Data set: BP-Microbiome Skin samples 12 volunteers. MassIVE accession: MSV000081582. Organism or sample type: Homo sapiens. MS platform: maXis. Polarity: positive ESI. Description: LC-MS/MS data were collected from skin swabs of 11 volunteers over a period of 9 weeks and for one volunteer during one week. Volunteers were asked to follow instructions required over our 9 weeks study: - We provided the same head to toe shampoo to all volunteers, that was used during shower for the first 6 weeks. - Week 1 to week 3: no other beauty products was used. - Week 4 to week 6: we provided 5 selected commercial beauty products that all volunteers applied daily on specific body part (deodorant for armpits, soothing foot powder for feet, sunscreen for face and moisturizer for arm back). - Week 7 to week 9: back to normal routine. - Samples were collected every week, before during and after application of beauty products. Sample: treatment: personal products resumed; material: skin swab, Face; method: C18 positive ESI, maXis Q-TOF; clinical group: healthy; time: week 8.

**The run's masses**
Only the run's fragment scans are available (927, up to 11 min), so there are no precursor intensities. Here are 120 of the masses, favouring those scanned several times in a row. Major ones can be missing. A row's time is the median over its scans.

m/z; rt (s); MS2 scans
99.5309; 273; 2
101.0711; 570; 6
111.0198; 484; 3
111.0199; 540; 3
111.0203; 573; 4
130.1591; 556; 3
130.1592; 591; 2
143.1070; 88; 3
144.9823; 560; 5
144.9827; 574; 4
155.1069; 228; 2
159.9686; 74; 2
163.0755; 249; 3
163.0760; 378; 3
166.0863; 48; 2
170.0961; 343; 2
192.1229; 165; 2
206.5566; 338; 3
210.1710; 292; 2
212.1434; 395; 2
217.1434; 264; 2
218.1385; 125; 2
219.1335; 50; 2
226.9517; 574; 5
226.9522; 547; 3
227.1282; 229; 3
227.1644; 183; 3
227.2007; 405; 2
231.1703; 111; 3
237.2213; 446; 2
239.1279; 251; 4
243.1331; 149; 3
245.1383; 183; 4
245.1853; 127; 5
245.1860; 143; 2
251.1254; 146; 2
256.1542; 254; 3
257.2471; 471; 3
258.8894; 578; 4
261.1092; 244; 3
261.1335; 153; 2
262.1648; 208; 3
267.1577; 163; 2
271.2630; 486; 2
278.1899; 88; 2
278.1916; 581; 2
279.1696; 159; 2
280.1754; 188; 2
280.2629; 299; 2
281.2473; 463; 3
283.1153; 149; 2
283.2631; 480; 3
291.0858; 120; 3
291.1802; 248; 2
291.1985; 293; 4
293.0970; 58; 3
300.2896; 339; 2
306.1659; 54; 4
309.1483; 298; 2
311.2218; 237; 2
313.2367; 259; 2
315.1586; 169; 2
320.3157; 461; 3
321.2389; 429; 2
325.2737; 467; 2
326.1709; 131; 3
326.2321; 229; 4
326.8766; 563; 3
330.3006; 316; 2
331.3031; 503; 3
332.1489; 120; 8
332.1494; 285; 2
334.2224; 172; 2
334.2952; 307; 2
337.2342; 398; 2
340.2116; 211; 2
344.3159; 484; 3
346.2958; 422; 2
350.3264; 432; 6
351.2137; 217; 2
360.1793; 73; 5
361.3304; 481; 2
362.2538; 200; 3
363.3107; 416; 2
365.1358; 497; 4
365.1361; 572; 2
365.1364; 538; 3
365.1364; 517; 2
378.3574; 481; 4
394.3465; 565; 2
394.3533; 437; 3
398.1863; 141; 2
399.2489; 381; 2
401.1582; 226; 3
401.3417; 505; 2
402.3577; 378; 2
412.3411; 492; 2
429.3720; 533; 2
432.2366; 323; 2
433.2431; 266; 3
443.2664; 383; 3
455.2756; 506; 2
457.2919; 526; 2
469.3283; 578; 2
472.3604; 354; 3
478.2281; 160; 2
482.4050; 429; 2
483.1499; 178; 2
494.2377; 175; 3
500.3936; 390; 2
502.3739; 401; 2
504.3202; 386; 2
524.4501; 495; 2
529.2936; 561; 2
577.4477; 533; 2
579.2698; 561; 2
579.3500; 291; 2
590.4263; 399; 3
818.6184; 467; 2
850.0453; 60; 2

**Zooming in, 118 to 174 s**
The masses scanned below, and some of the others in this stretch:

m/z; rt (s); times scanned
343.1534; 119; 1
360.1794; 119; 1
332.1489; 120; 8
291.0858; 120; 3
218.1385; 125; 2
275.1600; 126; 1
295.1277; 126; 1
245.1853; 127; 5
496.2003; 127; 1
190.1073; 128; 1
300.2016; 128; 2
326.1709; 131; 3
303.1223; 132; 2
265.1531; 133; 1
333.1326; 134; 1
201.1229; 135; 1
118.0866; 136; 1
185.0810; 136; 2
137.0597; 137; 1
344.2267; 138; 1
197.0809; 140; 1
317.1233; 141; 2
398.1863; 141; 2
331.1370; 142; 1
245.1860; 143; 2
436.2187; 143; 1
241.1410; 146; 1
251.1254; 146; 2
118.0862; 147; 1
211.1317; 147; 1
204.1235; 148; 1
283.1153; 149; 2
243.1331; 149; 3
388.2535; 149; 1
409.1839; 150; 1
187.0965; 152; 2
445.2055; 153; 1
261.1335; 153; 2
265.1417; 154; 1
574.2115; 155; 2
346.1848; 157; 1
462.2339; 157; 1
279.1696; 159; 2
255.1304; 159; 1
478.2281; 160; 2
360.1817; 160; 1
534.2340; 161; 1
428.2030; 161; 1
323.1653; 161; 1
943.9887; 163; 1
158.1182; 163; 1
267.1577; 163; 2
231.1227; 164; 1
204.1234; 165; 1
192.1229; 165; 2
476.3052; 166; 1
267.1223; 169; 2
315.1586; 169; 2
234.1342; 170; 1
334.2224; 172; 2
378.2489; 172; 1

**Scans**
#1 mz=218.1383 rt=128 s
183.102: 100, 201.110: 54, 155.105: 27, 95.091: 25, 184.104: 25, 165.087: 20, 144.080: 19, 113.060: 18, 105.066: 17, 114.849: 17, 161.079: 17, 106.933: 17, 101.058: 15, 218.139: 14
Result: The ion is C10H20NO4+.

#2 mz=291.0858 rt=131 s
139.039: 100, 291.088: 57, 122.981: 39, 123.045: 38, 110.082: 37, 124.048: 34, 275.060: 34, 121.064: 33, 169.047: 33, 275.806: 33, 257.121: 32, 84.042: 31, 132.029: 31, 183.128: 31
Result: Ion formula probably C15H15O6+. Some main peaks are unassigned, so the spectrum may be mixed.

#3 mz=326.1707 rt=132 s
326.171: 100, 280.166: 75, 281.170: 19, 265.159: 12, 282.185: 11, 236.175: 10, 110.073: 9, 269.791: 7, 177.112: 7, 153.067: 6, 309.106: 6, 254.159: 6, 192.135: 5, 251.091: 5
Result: C15H24N3O5+; most likely C15H23N3O5 as [M+H]+. No structure assigned. Likely class: Carboxylic acids and derivatives. This scan alone may not settle the call.
Structure candidates for C15H23N3O5 [M+H]+, most likely first: O=C(O)CCCCCCCC(=O)NC(Cc1cnc[nH]1)C(=O)O (in silico), p=0.14; other, p=0.86
Fragment ions: 153.067 C7H9N2O2+; 177.112 C8H17O4+; 236.175 C13H22N3O+ (loss of C2H2O4); 251.091 C13H15O5+ (loss of C2H9N3); 280.166 C14H22N3O3+ (loss of CH2O2); 326.171 precursor

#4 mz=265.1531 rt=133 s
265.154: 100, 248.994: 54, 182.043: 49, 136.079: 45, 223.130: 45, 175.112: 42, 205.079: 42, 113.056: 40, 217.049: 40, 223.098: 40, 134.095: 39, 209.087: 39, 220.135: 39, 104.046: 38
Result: Ion formula probably C14H21N2O3+. This scan alone may not settle the call. Some main peaks are unassigned, so the spectrum may be mixed.

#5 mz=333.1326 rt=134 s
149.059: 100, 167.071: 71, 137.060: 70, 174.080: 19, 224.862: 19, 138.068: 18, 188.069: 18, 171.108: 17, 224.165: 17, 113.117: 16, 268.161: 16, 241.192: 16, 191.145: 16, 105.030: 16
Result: Ion formula probably C18H21O6+. This scan alone may not settle the call. Some main peaks are unassigned, so the spectrum may be mixed.

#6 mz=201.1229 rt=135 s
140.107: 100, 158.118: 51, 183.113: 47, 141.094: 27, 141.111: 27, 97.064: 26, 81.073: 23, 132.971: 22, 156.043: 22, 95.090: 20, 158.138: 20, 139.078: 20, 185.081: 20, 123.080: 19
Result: C9H17N2O3+; most likely C9H16N2O3 as [M+H]+. No structure assigned.
Structure candidates for C9H16N2O3 [M+H]+, most likely first: 5-(5-methyl-2-oxoimidazolidin-4-yl)pentanoic acid, CC1NC(=O)NC1CCCCC(=O)O, p=0.46; other, p=0.54
Fragment ions: 97.064 C6H9O+; 123.080 C8H11O+ (loss of CH6N2O2); 140.107 C8H14NO+ (loss of CH3NO2); 158.118 C8H16NO2+ (loss of HNCO); 183.113 C9H15N2O2+ (loss of H2O)

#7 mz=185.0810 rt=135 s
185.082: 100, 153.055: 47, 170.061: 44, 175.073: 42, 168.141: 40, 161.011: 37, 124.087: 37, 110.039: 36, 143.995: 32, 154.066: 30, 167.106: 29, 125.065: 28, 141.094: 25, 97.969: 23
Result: Ion formula probably C9H13O4+. Some main peaks are unassigned, so the spectrum may be mixed.

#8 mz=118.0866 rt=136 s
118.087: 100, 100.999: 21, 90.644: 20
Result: Ion formula probably C5H12NO2+. This scan alone may not settle the call.

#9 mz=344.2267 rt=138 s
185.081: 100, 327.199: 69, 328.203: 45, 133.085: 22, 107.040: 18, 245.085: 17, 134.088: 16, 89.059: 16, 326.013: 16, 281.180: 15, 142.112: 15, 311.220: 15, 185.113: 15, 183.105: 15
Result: Ion formula probably C14H34NO8+. This scan alone may not settle the call. Some main peaks are unassigned, so the spectrum may be mixed.

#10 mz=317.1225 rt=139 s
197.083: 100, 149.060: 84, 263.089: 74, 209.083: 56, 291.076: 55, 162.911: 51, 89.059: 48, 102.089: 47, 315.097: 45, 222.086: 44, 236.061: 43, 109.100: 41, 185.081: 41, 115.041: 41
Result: Ion formula probably C14H21O8+. This scan alone may not settle the call. Some main peaks are unassigned, so the spectrum may be mixed.

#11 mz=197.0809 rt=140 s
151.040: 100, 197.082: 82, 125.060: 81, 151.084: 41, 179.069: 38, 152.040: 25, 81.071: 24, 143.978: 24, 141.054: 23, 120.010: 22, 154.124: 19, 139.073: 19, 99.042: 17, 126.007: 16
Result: The ion is C10H13O4+.
Structure candidates for C10H12O4 [M+H]+, most likely first: beta-Hydroxypropiovanillone, COc1cc(C(=O)CCO)ccc1O, p=0.14; Ethyl vanillate, CCOC(=O)c1ccc(O)c(OC)c1, p=0.08; 6-(3-hydroxypropyl)-1,3-benzodioxol-4-ol, OCCCc1cc(O)c2c(c1)OCO2, p=0.06; other, p=0.72
Fragment ions: 81.071 C6H9+; 125.060 C7H9O2+ (loss of C3H4O2); 141.054 C7H9O3+ (loss of C3H4O); 151.040 C8H7O3+ (loss of C2H6O); 179.069 C10H11O3+ (loss of H2O); 197.082 precursor

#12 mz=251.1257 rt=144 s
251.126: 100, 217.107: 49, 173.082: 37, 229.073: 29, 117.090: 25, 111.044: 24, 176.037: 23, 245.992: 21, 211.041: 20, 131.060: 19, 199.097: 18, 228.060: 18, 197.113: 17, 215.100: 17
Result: Ion formula probably C12H20NaO4+. This scan alone may not settle the call. Some main peaks are unassigned, so the spectrum may be mixed.

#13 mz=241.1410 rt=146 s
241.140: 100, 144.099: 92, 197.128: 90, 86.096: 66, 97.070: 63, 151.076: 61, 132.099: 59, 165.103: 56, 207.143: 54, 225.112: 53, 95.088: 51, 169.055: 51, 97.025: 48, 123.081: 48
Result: Small ions: 86.096 C5H12N+.

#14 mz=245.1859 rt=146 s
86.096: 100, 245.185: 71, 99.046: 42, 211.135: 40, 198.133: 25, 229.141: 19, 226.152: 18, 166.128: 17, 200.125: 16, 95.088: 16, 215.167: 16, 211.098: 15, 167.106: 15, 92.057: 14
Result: Ion formula probably C12H25N2O3+. This scan alone may not settle the call.

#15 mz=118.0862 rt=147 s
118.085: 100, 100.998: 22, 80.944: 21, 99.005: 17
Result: Ion formula probably C5H12NO2+.

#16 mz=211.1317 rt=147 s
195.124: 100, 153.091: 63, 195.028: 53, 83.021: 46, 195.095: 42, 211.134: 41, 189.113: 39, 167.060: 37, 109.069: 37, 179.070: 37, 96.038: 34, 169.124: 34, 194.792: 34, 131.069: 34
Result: The ion is C12H19O3+. This scan alone may not settle the call. Some main peaks are unassigned, so the spectrum may be mixed.

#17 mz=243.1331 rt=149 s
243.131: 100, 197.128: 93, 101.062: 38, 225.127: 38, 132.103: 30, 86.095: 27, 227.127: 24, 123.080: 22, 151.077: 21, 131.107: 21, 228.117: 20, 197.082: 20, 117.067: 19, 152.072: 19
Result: Neutral losses: CH2O2 to 197.128. Small ions: 132.103 C6H14NO2+, 86.095 C5H12N+.

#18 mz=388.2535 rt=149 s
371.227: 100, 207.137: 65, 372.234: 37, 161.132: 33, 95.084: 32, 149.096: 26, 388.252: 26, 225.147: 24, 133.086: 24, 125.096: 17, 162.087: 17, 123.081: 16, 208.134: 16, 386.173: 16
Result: [M+NH4]+ of C16H34O9, probably Octaethylene glycol, OCCOCCOCCOCCOCCOCCOCCOCCO. This scan alone may not settle the call.
Structure candidates for C16H34O9 [M+NH4]+, most likely first: Octaethylene glycol, OCCOCCOCCOCCOCCOCCOCCOCCO, p=0.78; other, p=0.22
Fragment ions: 95.084 C7H11+; 123.081 C8H11O+; 125.096 C8H13O+; 133.086 C6H13O3+; 149.096 C10H13O+; 161.132 C12H17+; 207.137 C13H19O2+; 208.134 C12H18NO2+; 225.147 C13H21O3+; 371.227 C16H35O9+ (loss of NH3); 388.252 precursor

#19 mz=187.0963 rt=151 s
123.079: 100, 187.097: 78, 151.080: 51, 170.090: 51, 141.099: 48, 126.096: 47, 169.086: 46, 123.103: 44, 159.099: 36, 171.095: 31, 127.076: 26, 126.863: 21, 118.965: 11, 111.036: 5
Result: Ion formula probably C9H15O4+.

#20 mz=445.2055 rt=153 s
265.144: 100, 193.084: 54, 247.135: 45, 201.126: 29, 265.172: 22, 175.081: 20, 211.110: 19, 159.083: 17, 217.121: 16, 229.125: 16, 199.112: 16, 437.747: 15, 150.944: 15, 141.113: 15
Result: C21H33O10+; most likely C21H32O10 as [M+H]+. No structure assigned. Some main peaks are unassigned, so the spectrum may be mixed.

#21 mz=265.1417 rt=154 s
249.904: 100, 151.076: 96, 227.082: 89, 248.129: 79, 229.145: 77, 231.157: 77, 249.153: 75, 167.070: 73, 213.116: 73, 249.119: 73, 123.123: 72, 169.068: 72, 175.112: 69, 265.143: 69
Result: Ion formula probably C15H21O4+. This scan alone may not settle the call. Some main peaks are unassigned, so the spectrum may be mixed.

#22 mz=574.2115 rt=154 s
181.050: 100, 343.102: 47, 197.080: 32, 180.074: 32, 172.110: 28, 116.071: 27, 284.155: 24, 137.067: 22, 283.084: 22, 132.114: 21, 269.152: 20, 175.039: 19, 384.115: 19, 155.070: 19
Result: Ion formula probably C25H36NO14+. This scan alone may not settle the call.
Fragment ions: 155.070 C8H11O3+; 172.110 C12H14N+; 175.039 C10H7O3+; 181.050 C9H9O4+; 197.080 C10H13O4+; 269.152 C18H21O2+; 343.102 C15H19O9+; 384.115 C13H22NO12+

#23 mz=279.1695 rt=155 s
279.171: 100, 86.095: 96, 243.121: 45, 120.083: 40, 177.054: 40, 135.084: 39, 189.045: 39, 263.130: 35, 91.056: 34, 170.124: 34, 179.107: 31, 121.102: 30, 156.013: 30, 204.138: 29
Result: Ion formula probably C15H23N2O3+. This scan alone may not settle the call.

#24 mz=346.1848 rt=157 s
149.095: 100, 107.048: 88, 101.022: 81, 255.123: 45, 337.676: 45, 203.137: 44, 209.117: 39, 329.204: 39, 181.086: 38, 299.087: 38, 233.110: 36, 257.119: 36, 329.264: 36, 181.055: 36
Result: Ion formula probably C16H28NO7+. This scan alone may not settle the call.

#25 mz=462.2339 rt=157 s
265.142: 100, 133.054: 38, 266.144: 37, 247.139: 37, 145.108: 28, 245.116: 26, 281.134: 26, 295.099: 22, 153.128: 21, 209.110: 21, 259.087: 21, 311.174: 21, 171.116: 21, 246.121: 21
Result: Ion formula probably C21H36NO10+. This scan alone may not settle the call.

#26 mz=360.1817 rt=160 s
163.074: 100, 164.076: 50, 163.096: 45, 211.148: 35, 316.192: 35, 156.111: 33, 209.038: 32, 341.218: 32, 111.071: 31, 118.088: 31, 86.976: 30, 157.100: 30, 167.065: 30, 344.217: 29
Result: Neutral losses: CO2 to 316.192.

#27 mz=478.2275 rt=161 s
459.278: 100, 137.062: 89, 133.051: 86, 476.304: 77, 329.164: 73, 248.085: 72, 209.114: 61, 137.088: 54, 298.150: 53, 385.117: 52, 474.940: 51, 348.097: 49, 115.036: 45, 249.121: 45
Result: Ion formula probably C21H36NO11+. This scan alone may not settle the call. Some main peaks are unassigned, so the spectrum may be mixed.

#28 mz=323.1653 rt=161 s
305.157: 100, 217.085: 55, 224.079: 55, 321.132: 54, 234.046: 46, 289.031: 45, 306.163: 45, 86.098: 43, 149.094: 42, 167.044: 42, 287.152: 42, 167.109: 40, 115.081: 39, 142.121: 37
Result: Small ions: 86.098 C5H12N+.

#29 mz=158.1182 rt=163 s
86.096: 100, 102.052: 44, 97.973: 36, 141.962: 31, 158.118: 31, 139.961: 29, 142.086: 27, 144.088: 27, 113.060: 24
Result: Ion formula probably C8H16NO2+.

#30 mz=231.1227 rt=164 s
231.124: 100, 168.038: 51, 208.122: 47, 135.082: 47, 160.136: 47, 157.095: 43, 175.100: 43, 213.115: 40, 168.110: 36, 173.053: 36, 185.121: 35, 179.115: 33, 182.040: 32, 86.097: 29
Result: Small ions: 86.097 C5H12N+.

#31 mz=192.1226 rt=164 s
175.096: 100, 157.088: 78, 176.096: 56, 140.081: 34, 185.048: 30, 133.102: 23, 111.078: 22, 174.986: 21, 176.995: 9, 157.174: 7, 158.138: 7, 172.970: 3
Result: Ion formula probably C8H18NO4+.

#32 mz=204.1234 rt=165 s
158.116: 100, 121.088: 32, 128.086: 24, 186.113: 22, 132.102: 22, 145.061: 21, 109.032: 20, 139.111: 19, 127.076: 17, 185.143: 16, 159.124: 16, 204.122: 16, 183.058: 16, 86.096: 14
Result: The ion is C9H18NO4+.

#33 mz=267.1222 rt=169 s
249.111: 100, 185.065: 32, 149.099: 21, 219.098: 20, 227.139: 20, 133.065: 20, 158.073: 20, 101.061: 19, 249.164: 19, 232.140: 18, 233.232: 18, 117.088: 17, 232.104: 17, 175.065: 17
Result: Ion formula probably C14H19O5+. Some main peaks are unassigned, so the spectrum may be mixed.

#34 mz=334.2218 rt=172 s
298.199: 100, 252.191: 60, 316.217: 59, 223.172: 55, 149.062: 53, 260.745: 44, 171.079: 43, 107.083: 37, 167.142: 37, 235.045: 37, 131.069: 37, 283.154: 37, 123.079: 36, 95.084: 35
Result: Ion formula probably C16H32NO6+. The call may need more than this one scan. Some main peaks are unassigned, so the spectrum may be mixed.

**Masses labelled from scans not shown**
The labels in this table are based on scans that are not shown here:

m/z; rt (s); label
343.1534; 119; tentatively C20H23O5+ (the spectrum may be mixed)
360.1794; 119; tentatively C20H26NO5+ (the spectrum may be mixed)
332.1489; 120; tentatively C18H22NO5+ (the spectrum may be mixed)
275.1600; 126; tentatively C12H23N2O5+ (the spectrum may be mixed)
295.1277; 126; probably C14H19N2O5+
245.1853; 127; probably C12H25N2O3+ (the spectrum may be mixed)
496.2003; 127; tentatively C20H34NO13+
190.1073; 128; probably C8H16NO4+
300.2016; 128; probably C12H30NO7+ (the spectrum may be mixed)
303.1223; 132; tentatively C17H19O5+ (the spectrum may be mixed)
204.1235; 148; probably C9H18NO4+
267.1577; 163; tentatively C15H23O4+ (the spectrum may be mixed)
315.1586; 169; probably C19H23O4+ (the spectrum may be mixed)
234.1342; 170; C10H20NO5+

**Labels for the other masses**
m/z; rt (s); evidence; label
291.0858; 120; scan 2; tentatively C15H15O6+ (the spectrum may be mixed)
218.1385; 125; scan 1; probably C10H20NO4+
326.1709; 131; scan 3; probably C15H23N3O5 [M+H]+
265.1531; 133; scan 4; tentatively C14H21N2O3+ (the spectrum may be mixed)
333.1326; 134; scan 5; tentatively C18H21O6+ (the spectrum may be mixed)
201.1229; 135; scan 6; probably C9H16N2O3 [M+H]+
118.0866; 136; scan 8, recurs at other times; tentatively C5H12NO2+ (perhaps background, or a peak's tail)
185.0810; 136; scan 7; tentatively C9H13O4+ (the spectrum may be mixed)
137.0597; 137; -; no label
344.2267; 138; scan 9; tentatively C14H34NO8+ (the spectrum may be mixed)
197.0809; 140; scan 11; C10H13O4+
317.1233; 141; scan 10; tentatively C14H21O8+ (the spectrum may be mixed)
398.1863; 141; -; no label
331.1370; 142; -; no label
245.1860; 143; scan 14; tentatively C12H25N2O3+
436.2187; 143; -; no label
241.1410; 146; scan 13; no label
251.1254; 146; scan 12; tentatively C12H20NaO4+ (the spectrum may be mixed)
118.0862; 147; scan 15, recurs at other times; tentatively C5H12NO2+ (perhaps background, or a peak's tail)
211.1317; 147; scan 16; probably C12H19O3+ (the spectrum may be mixed)
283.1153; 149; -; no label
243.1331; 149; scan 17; no label
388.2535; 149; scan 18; likely Octaethylene glycol, C16H34O9 [M+NH4]+, usually a lab contaminant
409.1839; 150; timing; probably [M+K]+ of the molecule that gives 388.2535 (likely Octaethylene glycol), usually a lab contaminant
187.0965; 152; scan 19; tentatively C9H15O4+
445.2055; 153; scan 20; probably C21H32O10 [M+H]+ (the spectrum may be mixed)
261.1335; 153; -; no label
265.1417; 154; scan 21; tentatively C15H21O4+ (the spectrum may be mixed)
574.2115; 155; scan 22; tentatively C25H36NO14+
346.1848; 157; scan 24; tentatively C16H28NO7+
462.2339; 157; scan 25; tentatively C21H36NO10+
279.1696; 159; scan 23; tentatively C15H23N2O3+
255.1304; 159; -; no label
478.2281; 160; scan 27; tentatively C21H36NO11+ (the spectrum may be mixed)
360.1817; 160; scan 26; no label
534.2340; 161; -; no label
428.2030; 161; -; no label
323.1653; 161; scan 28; no label
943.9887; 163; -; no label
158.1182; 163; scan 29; tentatively C8H16NO2+
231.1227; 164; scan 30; no label
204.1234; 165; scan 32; probably C9H18NO4+
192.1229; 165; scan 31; tentatively C8H18NO4+
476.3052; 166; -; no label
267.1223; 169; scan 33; tentatively C14H19O5+ (the spectrum may be mixed)
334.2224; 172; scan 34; tentatively C16H32NO6+ (the spectrum may be mixed)
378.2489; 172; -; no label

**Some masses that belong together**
- At 149 s, 2 masses probably come from one molecule, likely Octaethylene glycol (C16H34O9), usually a lab contaminant: 388.2535 [M+NH4]+ and 409.1839 [M+K]+.